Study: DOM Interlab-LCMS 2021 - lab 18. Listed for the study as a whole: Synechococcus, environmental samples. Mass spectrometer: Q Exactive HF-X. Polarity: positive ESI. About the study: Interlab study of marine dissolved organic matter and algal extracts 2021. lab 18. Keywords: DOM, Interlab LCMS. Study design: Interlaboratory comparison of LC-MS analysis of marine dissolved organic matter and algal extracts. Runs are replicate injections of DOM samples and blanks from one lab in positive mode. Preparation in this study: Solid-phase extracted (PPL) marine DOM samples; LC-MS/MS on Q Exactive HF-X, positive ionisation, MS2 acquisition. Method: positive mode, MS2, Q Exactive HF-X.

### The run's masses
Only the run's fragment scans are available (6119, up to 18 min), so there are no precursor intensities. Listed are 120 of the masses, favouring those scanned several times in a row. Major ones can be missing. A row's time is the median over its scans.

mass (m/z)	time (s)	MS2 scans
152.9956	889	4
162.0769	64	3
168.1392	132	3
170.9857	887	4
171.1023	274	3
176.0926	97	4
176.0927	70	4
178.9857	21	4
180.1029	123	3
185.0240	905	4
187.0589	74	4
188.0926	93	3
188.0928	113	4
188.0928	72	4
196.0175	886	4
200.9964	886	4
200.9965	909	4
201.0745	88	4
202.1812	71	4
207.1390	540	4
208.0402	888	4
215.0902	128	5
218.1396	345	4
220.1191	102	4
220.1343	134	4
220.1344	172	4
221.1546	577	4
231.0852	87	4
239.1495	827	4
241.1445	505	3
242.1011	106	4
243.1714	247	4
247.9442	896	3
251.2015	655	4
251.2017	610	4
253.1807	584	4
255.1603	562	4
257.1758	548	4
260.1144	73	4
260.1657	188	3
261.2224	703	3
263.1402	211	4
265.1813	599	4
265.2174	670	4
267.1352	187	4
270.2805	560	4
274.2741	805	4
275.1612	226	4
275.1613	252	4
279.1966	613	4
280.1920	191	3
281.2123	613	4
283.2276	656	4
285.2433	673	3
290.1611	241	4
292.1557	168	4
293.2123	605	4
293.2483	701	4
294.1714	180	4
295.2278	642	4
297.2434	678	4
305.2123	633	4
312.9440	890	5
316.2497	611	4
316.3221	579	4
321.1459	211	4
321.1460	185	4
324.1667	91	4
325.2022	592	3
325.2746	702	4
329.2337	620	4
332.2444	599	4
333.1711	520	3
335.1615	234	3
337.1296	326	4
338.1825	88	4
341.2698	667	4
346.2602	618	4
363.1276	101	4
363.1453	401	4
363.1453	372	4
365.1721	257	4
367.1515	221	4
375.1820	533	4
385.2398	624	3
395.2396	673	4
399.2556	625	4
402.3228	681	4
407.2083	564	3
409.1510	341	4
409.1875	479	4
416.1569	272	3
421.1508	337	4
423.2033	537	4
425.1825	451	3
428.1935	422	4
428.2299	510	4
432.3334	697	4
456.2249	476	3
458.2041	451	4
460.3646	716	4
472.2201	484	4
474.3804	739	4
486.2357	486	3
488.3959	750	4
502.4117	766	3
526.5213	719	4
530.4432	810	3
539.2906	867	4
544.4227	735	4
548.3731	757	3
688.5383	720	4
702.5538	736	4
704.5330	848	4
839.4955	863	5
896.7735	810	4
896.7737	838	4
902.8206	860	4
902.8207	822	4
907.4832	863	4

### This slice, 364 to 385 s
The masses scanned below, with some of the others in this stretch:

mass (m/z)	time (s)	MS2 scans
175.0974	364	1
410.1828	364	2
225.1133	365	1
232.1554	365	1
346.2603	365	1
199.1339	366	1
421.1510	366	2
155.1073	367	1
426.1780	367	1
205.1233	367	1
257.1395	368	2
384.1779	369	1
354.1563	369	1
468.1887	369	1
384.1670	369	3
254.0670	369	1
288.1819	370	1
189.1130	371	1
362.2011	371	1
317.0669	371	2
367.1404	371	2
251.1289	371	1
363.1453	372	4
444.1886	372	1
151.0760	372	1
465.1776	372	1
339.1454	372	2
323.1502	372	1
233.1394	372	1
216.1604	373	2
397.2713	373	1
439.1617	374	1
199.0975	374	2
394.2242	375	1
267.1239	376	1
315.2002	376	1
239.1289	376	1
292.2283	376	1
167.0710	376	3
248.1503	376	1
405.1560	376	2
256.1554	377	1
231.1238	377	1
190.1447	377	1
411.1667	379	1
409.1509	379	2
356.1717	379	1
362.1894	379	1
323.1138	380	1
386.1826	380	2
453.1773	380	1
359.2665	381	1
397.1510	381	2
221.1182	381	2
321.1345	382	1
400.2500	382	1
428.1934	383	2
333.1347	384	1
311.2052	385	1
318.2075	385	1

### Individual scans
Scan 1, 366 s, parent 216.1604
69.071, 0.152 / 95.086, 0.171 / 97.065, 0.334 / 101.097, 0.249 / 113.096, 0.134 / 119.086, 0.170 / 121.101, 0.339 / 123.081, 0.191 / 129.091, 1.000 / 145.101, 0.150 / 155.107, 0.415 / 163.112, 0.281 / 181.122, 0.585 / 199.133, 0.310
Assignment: Likely formula C11H18O3 ([M+NH4]+, ion C11H22NO3+).
Peak assignments:
  69.071 = C5H9+ (C6H13NO3 lost)
  95.086 = C7H11+ (C4H11NO3 lost)
  97.065 = C6H9O+ (C5H13NO2 lost)
  101.097 = C6H13O+ (C5H9NO2 lost)
  113.096 = C7H13O+ (C4H9NO2 lost)
  119.086 = C9H11+
  121.101 = C9H13+
  123.081 = C8H11O+
  129.091 = C7H13O2+ (C4H9NO lost)
  145.101 = C11H13+
  155.107 = C9H15O2+ (C2H7NO lost)
  163.112 = C11H15O+ (2 H2O + NH3 lost)
  181.122 = C11H17O2+ (H2O + NH3 lost)
  199.133 = C11H19O3+ (NH3 lost)

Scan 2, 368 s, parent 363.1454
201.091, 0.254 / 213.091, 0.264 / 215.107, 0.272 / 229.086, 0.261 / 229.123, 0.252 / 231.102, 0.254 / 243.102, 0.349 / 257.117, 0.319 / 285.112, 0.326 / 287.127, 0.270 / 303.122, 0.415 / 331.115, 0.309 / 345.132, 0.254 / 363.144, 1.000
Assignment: Ion formula C19H23O7+; adduct and structure open.
Peak assignments:
  201.091 = C13H13O2+ (C6H10O5 lost)
  213.091 = C14H13O2+ (C5H10O5 lost)
  215.107 = C14H15O2+ (C5H8O5 lost)
  229.086 = C14H13O3+ (C5H10O4 lost)
  229.123 = C15H17O2+ (C4H6O5 lost)
  231.102 = C14H15O3+ (C5H8O4 lost)
  243.102 = C15H15O3+ (C4H8O4 lost)
  257.117 = C16H17O3+ (C3H6O4 lost)
  285.112 = C17H17O4+ (C2H6O3 lost)
  287.127 = C17H19O4+ (C2H4O3 lost)
  303.122 = C17H19O5+ (C2H4O2 lost)
  345.132 = C19H21O6+ (H2O lost)
  363.144 = precursor

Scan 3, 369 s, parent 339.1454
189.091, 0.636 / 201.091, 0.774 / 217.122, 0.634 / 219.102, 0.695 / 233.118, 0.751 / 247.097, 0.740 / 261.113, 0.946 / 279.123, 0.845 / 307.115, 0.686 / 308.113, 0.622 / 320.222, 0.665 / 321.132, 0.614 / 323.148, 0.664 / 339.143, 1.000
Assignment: Likely formula C17H22O7 ([M+H]+, ion C17H23O7+).
Peak assignments:
  189.091 = C12H13O2+ (C5H10O5 lost)
  201.091 = C13H13O2+ (C4H10O5 lost)
  217.122 = C14H17O2+ (C3H6O5 lost)
  219.102 = C13H15O3+ (C4H8O4 lost)
  233.118 = C14H17O3+ (C3H6O4 lost)
  247.097 = C14H15O4+ (C3H8O3 lost)
  261.113 = C15H17O4+ (C2H6O3 lost)
  279.123 = C15H19O5+ (C2H4O2 lost)
  339.143 = precursor

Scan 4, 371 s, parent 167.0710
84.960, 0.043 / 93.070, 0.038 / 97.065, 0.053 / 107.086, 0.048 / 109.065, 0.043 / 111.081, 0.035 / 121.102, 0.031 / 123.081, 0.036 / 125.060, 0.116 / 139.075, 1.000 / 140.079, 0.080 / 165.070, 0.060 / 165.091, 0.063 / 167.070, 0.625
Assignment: Ion formula C9H11O3+; adduct and structure open.
Peak assignments:
  97.065 = C6H9O+ (C3H2O2 lost)
  109.065 = C7H9O+ (C2H2O2 lost)
  125.060 = C7H9O2+ (C2H2O lost)
  139.075 = C8H11O2+ (CO lost)
  167.070 = precursor

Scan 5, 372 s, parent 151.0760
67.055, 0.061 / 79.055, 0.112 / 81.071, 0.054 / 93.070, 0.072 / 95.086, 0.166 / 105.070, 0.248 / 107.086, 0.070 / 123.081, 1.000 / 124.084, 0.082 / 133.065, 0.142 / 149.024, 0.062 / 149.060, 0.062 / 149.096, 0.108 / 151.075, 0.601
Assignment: Ion formula C9H11O2+; adduct and structure open.
Peak assignments:
  67.055 = C5H7+ (C4H4O2 lost)
  79.055 = C6H7+ (C3H4O2 lost)
  81.071 = C6H9+ (C3H2O2 lost)
  93.070 = C7H9+ (C2H2O2 lost)
  95.086 = C7H11+ (C2O2 lost)
  105.070 = C8H9+ (CH2O2 lost)
  107.086 = C8H11+ (CO2 lost)
  123.081 = C8H11O+ (CO lost)
  133.065 = C9H9O+ (H2O lost)
  151.075 = precursor

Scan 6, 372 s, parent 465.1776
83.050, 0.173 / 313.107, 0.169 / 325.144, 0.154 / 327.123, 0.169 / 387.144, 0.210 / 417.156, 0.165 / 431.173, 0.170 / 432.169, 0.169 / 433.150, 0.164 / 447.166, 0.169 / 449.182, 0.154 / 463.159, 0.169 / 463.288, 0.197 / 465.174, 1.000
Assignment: Tentative composition C23H29O10+.
Peak assignments:
  83.050 = C5H7O+
  313.107 = C18H17O5+ (C5H12O5 lost)
  325.144 = C20H21O4+ (C3H8O6 lost)
  327.123 = C19H19O5+ (C4H10O5 lost)
  387.144 = C21H23O7+ (C2H6O3 lost)
  417.156 = C22H25O8+ (CH4O2 lost)
  433.150 = C22H25O9+ (CH4O lost)
  447.166 = C23H27O9+ (H2O lost)
  465.174 = precursor

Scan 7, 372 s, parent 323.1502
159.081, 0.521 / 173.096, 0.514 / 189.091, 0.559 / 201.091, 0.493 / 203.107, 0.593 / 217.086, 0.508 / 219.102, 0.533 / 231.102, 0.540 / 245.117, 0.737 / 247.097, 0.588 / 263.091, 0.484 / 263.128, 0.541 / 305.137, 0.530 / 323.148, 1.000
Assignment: Ion formula C17H23O6+; adduct and structure open.
Peak assignments:
  159.081 = C11H11O+ (C6H12O5 lost)
  173.096 = C12H13O+ (C5H10O5 lost)
  189.091 = C12H13O2+ (C5H10O4 lost)
  201.091 = C13H13O2+ (C4H10O4 lost)
  203.107 = C13H15O2+ (C4H8O4 lost)
  217.086 = C13H13O3+ (C4H10O3 lost)
  219.102 = C13H15O3+ (C4H8O3 lost)
  231.102 = C14H15O3+ (C3H8O3 lost)
  245.117 = C15H17O3+ (C2H6O3 lost)
  247.097 = C14H15O4+ (C3H8O2 lost)
  263.091 = C14H15O5+ (C3H8O lost)
  263.128 = C15H19O4+ (C2H4O2 lost)
  323.148 = precursor

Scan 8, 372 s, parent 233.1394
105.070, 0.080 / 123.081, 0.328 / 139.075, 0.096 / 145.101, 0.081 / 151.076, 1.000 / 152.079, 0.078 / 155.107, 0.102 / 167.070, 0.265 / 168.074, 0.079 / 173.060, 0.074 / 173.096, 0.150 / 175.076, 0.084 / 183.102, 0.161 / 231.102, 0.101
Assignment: Likely formula C11H20O5 ([M+H]+, ion C11H21O5+).
Peak assignments:
  105.070 = C8H9+
  123.081 = C8H11O+
  139.075 = C8H11O2+
  151.076 = C9H11O2+
  155.107 = C9H15O2+ (C2H6O3 lost)
  167.070 = C9H11O3+
  183.102 = C10H15O3+

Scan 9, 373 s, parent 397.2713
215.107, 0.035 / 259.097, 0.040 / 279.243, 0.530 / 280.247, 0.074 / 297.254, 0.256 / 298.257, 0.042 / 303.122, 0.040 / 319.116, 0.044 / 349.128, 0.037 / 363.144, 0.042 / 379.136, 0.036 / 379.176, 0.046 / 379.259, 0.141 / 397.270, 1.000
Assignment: Tentative composition C21H37N2O5+.
Peak assignments:
  215.107 = C14H15O2+
  279.243 = C17H31N2O+ (C4H6O4 lost)
  297.254 = C17H33N2O2+ (C4H4O3 lost)
  379.259 = C21H35N2O4+ (H2O lost)
  397.270 = precursor

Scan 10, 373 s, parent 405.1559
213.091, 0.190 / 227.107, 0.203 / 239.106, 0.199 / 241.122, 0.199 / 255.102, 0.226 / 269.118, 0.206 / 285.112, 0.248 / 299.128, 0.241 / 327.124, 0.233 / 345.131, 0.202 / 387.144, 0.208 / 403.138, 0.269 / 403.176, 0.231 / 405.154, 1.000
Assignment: Tentative composition C21H25O8+.
Peak assignments:
  213.091 = C14H13O2+ (C7H12O6 lost)
  227.107 = C15H15O2+ (C6H10O6 lost)
  239.106 = C16H15O2+ (C5H10O6 lost)
  241.122 = C16H17O2+ (C5H8O6 lost)
  255.102 = C16H15O3+ (C5H10O5 lost)
  269.118 = C17H17O3+ (C4H8O5 lost)
  285.112 = C17H17O4+ (C4H8O4 lost)
  299.128 = C18H19O4+ (C3H6O4 lost)
  327.124 = C19H19O5+ (C2H6O3 lost)
  387.144 = C21H23O7+ (H2O lost)
  405.154 = precursor

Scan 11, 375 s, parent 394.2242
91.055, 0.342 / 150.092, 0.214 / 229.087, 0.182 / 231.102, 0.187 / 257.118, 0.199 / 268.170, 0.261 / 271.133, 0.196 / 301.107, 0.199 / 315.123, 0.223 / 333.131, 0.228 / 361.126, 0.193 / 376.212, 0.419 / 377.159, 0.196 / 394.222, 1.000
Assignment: Tentative composition C21H32NO6+.

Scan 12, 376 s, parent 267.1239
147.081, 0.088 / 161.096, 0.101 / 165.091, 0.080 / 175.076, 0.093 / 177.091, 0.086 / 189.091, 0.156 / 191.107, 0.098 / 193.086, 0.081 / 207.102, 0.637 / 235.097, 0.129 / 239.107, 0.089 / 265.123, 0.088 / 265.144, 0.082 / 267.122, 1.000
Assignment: Ion formula C14H19O5+; adduct and structure open.
Peak assignments:
  147.081 = C10H11O+ (C4H8O4 lost)
  161.096 = C11H13O+ (C3H6O4 lost)
  165.091 = C10H13O2+ (C4H6O3 lost)
  175.076 = C11H11O2+ (C3H8O3 lost)
  177.091 = C11H13O2+ (C3H6O3 lost)
  189.091 = C12H13O2+ (C2H6O3 lost)
  191.107 = C12H15O2+ (C2H4O3 lost)
  193.086 = C11H13O3+ (C3H6O2 lost)
  207.102 = C12H15O3+ (C2H4O2 lost)
  235.097 = C13H15O4+ (CH4O lost)
  267.122 = precursor

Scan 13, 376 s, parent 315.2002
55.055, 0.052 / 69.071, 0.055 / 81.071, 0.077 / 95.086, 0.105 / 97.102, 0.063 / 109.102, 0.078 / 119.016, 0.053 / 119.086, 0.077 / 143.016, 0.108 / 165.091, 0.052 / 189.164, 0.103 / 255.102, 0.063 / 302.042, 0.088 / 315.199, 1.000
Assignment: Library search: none. No formula scored well. Small ions: 109.102 C8H13+, 97.102 C7H13+, 95.086 C7H11+, 81.071 C6H9+, 69.071 C5H9+, 55.055 C4H7+.

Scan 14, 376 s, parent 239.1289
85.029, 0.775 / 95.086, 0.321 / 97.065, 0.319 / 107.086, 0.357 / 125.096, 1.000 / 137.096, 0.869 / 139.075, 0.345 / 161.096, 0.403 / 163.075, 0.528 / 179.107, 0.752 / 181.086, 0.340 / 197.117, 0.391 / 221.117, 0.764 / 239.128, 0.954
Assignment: Ion formula C13H19O4+; adduct and structure open.
Peak assignments:
  85.029 = C4H5O2+ (C9H14O2 lost)
  95.086 = C7H11+ (C6H8O4 lost)
  97.065 = C6H9O+ (C7H10O3 lost)
  107.086 = C8H11+ (C5H8O4 lost)
  125.096 = C8H13O+ (C5H6O3 lost)
  137.096 = C9H13O+ (C4H6O3 lost)
  139.075 = C8H11O2+ (C5H8O2 lost)
  161.096 = C11H13O+ (C2H6O3 lost)
  163.075 = C10H11O2+ (C3H8O2 lost)
  179.107 = C11H15O2+ (C2H4O2 lost)
  181.086 = C10H13O3+ (C3H6O lost)
  197.117 = C11H17O3+ (C2H2O lost)
  221.117 = C13H17O3+ (H2O lost)
  239.128 = precursor

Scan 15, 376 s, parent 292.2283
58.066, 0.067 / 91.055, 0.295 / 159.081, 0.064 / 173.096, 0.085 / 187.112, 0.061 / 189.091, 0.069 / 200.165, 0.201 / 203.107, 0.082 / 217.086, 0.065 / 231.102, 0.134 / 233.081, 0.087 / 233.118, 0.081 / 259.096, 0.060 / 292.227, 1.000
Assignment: Likely formula C18H29NO2 ([M+H]+, ion C18H30NO2+).

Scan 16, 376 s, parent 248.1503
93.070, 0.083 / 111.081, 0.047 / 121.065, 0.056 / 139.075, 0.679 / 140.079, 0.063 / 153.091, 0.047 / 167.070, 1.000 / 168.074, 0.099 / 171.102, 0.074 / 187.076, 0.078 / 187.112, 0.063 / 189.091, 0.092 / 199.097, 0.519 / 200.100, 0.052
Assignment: Likely formula C11H18O5 ([M+NH4]+, ion C11H22NO5+).
Peak assignments:
  93.070 = C7H9+
  111.081 = C7H11O+ (C4H11NO4 lost)
  121.065 = C8H9O+
  139.075 = C8H11O2+
  153.091 = C9H13O2+
  167.070 = C9H11O3+
  171.102 = C9H15O3+ (C2H7NO2 lost)
  199.097 = C10H15O4+

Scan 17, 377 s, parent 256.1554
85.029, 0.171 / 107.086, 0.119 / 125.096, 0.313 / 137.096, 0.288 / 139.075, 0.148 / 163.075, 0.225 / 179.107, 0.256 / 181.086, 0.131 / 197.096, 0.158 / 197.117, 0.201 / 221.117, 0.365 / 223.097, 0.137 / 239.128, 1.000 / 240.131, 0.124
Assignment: Likely formula C13H18O4 ([M+NH4]+, ion C13H22NO4+).
Peak assignments:
  85.029 = C4H5O2+ (C9H17NO2 lost)
  107.086 = C8H11+ (C5H11NO4 lost)
  125.096 = C8H13O+ (C5H9NO3 lost)
  137.096 = C9H13O+ (C4H9NO3 lost)
  139.075 = C8H11O2+ (C5H11NO2 lost)
  163.075 = C10H11O2+
  179.107 = C11H15O2+ (C2H7NO2 lost)
  181.086 = C10H13O3+ (C3H9NO lost)
  197.117 = C11H17O3+ (C2H5NO lost)
  221.117 = C13H17O3+ (H2O + NH3 lost)
  239.128 = C13H19O4+ (NH3 lost)

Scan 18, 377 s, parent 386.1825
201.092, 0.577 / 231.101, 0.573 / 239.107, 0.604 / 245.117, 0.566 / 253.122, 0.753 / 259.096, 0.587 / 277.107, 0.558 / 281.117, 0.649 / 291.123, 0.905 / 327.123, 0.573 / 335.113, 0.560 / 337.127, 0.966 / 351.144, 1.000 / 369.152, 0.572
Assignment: Likely formula C18H24O8 ([M+NH4]+, ion C18H28NO8+).
Peak assignments:
  201.092 = C13H13O2+
  239.107 = C16H15O2+
  245.117 = C15H17O3+
  253.122 = C17H17O2+
  259.096 = C15H15O4+
  277.107 = C15H17O5+
  291.123 = C16H19O5+
  351.144 = C18H23O7+ (H2O + NH3 lost)

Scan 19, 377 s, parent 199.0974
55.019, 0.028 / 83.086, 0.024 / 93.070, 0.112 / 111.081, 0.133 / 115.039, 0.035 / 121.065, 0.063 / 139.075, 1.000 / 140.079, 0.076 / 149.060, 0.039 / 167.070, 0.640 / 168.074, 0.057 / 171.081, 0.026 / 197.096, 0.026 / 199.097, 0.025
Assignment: Likely formula C10H14O4 ([M+H]+, ion C10H15O4+).
Peak assignments:
  93.070 = C7H9+ (C3H6O4 lost)
  111.081 = C7H11O+ (C3H4O3 lost)
  121.065 = C8H9O+ (C2H6O3 lost)
  139.075 = C8H11O2+ (C2H4O2 lost)
  167.070 = C9H11O3+ (CH4O lost)
  199.097 = precursor

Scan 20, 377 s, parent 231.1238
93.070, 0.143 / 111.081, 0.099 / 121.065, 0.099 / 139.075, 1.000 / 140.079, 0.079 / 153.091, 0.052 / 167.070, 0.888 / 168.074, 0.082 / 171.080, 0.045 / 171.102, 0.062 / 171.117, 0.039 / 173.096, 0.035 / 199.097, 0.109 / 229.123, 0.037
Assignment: Comes out with scan 16, and the two masses fit one molecule, C11H18O5, as [M+NH4]+ there and [M+H]+ here. That would make the ion C11H19O5+.
Possible structures for C11H18O5 [M+H]+ (probability):
  dimethyl 4-oxononanedioate, COC(=O)CCCCC(=O)CCC(=O)OC (0.18)
  none of these (0.82)
Peak assignments:
  93.070 = C7H9+ (C4H10O5 lost)
  111.081 = C7H11O+ (C4H8O4 lost)
  121.065 = C8H9O+
  139.075 = C8H11O2+ (C3H8O3 lost)
  153.091 = C9H13O2+ (C2H6O3 lost)
  167.070 = C9H11O3+
  171.102 = C9H15O3+ (C2H4O2 lost)
  199.097 = C10H15O4+ (CH4O lost)

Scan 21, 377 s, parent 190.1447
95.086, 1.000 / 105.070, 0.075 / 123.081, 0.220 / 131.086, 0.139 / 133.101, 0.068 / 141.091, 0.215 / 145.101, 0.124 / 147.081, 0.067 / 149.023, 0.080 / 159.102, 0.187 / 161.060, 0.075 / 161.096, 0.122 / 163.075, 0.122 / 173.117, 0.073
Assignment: Ion formula C9H20NO3+; adduct and structure open. Another ion of the same compound would help confirm this.
Peak assignments:
  95.086 = C7H11+
  105.070 = C8H9+
  123.081 = C8H11O+
  141.091 = C8H13O2+
  159.102 = C8H15O3+ (CH5N lost)
  173.117 = C9H17O3+ (NH3 lost)

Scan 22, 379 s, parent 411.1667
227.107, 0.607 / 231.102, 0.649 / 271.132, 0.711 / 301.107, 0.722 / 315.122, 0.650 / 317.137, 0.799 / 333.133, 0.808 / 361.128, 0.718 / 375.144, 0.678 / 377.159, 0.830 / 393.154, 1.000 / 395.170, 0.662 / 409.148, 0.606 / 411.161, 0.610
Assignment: Ion formula C20H27O9+; adduct and structure open.
Peak assignments:
  227.107 = C15H15O2+ (C5H12O7 lost)
  231.102 = C14H15O3+ (C6H12O6 lost)
  271.132 = C17H19O3+ (C3H8O6 lost)
  301.107 = C17H17O5+
  315.122 = C18H19O5+
  317.137 = C18H21O5+ (C2H6O4 lost)
  333.133 = C18H21O6+ (C2H6O3 lost)
  361.128 = C19H21O7+
  375.144 = C20H23O7+ (2 H2O lost)
  393.154 = C20H25O8+ (H2O lost)
  411.161 = precursor

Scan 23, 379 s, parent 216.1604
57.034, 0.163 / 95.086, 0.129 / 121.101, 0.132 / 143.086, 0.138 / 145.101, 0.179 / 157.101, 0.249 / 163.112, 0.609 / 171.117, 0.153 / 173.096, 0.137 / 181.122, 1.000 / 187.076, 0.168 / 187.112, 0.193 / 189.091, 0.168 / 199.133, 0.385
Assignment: Likely formula C11H18O3 ([M+NH4]+, ion C11H22NO3+).
Peak assignments:
  57.034 = C3H5O+ (C8H17NO2 lost)
  95.086 = C7H11+ (C4H11NO3 lost)
  121.101 = C9H13+
  145.101 = C11H13+
  163.112 = C11H15O+ (2 H2O + NH3 lost)
  181.122 = C11H17O2+ (H2O + NH3 lost)
  199.133 = C11H19O3+ (NH3 lost)

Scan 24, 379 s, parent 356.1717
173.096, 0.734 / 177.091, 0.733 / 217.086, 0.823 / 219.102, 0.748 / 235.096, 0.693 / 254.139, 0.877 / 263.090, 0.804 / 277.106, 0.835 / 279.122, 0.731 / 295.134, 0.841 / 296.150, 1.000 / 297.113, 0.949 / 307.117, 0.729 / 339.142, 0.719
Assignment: Tentative composition C17H26NO7+.
Peak assignments:
  173.096 = C12H13O+ (C5H13NO6 lost)
  177.091 = C11H13O2+ (C6H13NO5 lost)
  219.102 = C13H15O3+ (C4H11NO4 lost)
  235.096 = C13H15O4+ (C4H11NO3 lost)
  254.139 = C13H20NO4+ (C4H6O3 lost)
  277.106 = C15H17O5+
  296.150 = C15H22NO5+ (C2H4O2 lost)
  307.117 = C16H19O6+

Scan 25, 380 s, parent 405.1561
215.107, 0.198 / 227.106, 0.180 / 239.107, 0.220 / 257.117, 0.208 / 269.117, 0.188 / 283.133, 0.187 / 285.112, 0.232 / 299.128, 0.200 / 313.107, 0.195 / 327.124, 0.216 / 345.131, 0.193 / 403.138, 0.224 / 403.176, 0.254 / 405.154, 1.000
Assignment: Tentative composition C21H25O8+.
Peak assignments:
  215.107 = C14H15O2+ (C7H10O6 lost)
  227.106 = C15H15O2+ (C6H10O6 lost)
  239.107 = C16H15O2+ (C5H10O6 lost)
  257.117 = C16H17O3+ (C5H8O5 lost)
  269.117 = C17H17O3+ (C4H8O5 lost)
  283.133 = C18H19O3+ (C3H6O5 lost)
  285.112 = C17H17O4+ (C4H8O4 lost)
  299.128 = C18H19O4+ (C3H6O4 lost)
  313.107 = C18H17O5+ (C3H8O3 lost)
  327.124 = C19H19O5+ (C2H6O3 lost)
  405.154 = precursor

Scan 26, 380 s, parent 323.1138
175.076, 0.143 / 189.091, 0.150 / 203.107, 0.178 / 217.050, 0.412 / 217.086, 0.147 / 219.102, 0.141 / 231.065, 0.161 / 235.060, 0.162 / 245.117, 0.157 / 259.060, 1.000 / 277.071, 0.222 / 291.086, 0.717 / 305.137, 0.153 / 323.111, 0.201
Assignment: Likely formula C16H18O7 ([M+H]+, ion C16H19O7+).
Peak assignments:
  175.076 = C11H11O2+ (C5H8O5 lost)
  189.091 = C12H13O2+ (C4H6O5 lost)
  203.107 = C13H15O2+ (C3H4O5 lost)
  217.050 = C12H9O4+ (C4H10O3 lost)
  217.086 = C13H13O3+ (C3H6O4 lost)
  219.102 = C13H15O3+ (C3H4O4 lost)
  231.065 = C13H11O4+ (C3H8O3 lost)
  235.060 = C12H11O5+ (C4H8O2 lost)
  245.117 = C15H17O3+ (CH2O4 lost)
  259.060 = C14H11O5+
  277.071 = C14H13O6+ (C2H6O lost)
  291.086 = C15H15O6+ (CH4O lost)
  323.111 = precursor

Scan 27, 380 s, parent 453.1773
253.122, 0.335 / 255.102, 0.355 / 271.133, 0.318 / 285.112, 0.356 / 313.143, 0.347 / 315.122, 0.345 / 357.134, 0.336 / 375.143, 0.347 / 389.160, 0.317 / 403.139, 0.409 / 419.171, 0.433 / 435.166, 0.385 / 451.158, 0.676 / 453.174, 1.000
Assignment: Tentative composition C22H29O10+.
Peak assignments:
  253.122 = C17H17O2+
  255.102 = C16H15O3+ (C6H14O7 lost)
  271.133 = C17H19O3+ (C5H10O7 lost)
  285.112 = C17H17O4+ (C5H12O6 lost)
  313.143 = C19H21O4+ (C3H8O6 lost)
  315.122 = C18H19O5+ (C4H10O5 lost)
  357.134 = C20H21O6+
  375.143 = C20H23O7+ (C2H6O3 lost)
  389.160 = C21H25O7+ (CH2O2 + H2O lost)
  403.139 = C21H23O8+
  435.166 = C22H27O9+ (H2O lost)
  453.174 = precursor

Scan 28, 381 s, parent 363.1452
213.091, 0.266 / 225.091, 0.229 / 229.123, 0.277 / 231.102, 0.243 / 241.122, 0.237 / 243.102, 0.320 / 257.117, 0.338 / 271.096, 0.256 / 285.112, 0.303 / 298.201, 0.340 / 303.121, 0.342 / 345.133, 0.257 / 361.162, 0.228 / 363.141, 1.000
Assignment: Likely formula C19H22O7 ([M+H]+, ion C19H23O7+).
Possible structures for C19H22O7 [M+H]+ (probability):
  Nagilactone C, CC(C)c1oc(=O)cc2c1C(O)C1OC(=O)C3(C)C(O)C4OC4C2(C)C13 (0.14)
  none of these (0.86)
Peak assignments:
  213.091 = C14H13O2+ (C5H10O5 lost)
  225.091 = C15H13O2+ (C4H10O5 lost)
  229.123 = C15H17O2+ (C4H6O5 lost)
  231.102 = C14H15O3+ (C5H8O4 lost)
  241.122 = C16H17O2+ (C3H6O5 lost)
  243.102 = C15H15O3+ (C4H8O4 lost)
  257.117 = C16H17O3+ (C3H6O4 lost)
  271.096 = C16H15O4+ (C3H8O3 lost)
  285.112 = C17H17O4+ (C2H6O3 lost)
  345.133 = C19H21O6+ (H2O lost)
  363.141 = precursor

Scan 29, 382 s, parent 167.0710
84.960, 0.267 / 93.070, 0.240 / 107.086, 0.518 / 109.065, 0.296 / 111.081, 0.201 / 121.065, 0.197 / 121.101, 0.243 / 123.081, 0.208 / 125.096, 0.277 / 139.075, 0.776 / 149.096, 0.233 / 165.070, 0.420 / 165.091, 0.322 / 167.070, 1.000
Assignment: Likely formula C9H10O3 ([M+H]+, ion C9H11O3+).
Peak assignments:
  93.070 = C7H9+ (C2H2O3 lost)
  109.065 = C7H9O+ (C2H2O2 lost)
  111.081 = C7H11O+ (C2O2 lost)
  121.065 = C8H9O+ (CH2O2 lost)
  123.081 = C8H11O+ (CO2 lost)
  139.075 = C8H11O2+ (CO lost)
  167.070 = precursor

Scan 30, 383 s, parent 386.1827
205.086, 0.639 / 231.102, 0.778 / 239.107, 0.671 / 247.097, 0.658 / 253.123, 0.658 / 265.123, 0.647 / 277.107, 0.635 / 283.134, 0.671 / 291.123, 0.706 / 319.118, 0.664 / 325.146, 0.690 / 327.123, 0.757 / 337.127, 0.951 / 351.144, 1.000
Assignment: Tentative composition C18H28NO8+.
Peak assignments:
  205.086 = C12H13O3+ (C6H15NO5 lost)
  239.107 = C16H15O2+
  253.123 = C17H17O2+
  277.107 = C15H17O5+
  291.123 = C16H19O5+
  319.118 = C17H19O6+
  337.127 = C17H21O7+
  351.144 = C18H23O7+ (H2O + NH3 lost)

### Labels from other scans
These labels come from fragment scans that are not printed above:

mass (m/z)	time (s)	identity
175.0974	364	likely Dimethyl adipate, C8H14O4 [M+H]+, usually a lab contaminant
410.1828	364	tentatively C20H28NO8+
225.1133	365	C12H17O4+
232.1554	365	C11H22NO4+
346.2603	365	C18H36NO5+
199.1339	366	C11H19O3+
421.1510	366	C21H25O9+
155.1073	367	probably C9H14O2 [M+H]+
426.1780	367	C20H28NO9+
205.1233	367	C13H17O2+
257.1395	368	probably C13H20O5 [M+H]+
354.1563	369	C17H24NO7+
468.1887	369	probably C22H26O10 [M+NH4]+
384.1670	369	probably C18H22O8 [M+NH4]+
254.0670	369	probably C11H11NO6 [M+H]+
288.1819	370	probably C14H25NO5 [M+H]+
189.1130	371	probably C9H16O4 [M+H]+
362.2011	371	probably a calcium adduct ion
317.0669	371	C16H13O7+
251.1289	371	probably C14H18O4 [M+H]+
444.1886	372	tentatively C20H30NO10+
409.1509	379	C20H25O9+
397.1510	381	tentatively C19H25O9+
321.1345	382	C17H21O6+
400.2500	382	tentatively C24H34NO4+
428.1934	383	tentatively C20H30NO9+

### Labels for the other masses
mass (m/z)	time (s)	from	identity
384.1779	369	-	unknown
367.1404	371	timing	probably [M+H]+ of the molecule that gives 384.1670 (C18H22O8)
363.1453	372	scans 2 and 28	probably C19H22O7 [M+H]+
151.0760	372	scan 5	C9H11O2+
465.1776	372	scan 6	tentatively C23H29O10+
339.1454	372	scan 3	probably C17H22O7 [M+H]+
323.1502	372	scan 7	C17H23O6+
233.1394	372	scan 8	probably C11H20O5 [M+H]+
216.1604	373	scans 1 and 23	probably C11H18O3 [M+NH4]+
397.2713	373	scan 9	tentatively C21H37N2O5+
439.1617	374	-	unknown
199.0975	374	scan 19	probably C10H14O4 [M+H]+
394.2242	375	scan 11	tentatively C21H32NO6+
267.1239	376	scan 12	C14H19O5+
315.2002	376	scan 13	unknown
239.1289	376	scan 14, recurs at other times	C13H19O4+ (perhaps background, or a peak's tail)
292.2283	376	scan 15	probably C18H29NO2 [M+H]+
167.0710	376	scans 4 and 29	probably C9H10O3 [M+H]+
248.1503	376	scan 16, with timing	probably [M+NH4]+ of the molecule that gives 231.1238 (C11H18O5)
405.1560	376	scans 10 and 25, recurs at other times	tentatively C21H25O8+ (perhaps background, or a peak's tail)
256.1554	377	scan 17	probably C13H18O4 [M+NH4]+
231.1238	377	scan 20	probably C11H18O5 [M+H]+
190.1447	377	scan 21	probably C9H20NO3+
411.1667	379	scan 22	C20H27O9+
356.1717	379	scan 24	tentatively C17H26NO7+
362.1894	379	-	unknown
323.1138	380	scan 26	probably C16H18O7 [M+H]+
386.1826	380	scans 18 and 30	probably C18H24O8 [M+NH4]+
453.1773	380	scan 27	tentatively C22H29O10+
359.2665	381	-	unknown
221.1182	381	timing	probably [M+H-H2O]+ of the molecule that gives 256.1554 (C13H18O4)
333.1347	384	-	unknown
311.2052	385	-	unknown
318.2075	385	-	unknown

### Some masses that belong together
- At 369 s, 2 masses probably come from one molecule, C18H22O8: 384.1670 [M+NH4]+ and 367.1404 [M+H]+.
- At 377 s, 2 masses probably come from one molecule, C13H18O4: 256.1554 [M+NH4]+ and 221.1182 [M+H-H2O]+.
- At 377 s, 2 masses probably come from one molecule, C11H18O5: 231.1238 [M+H]+ and 248.1503 [M+NH4]+.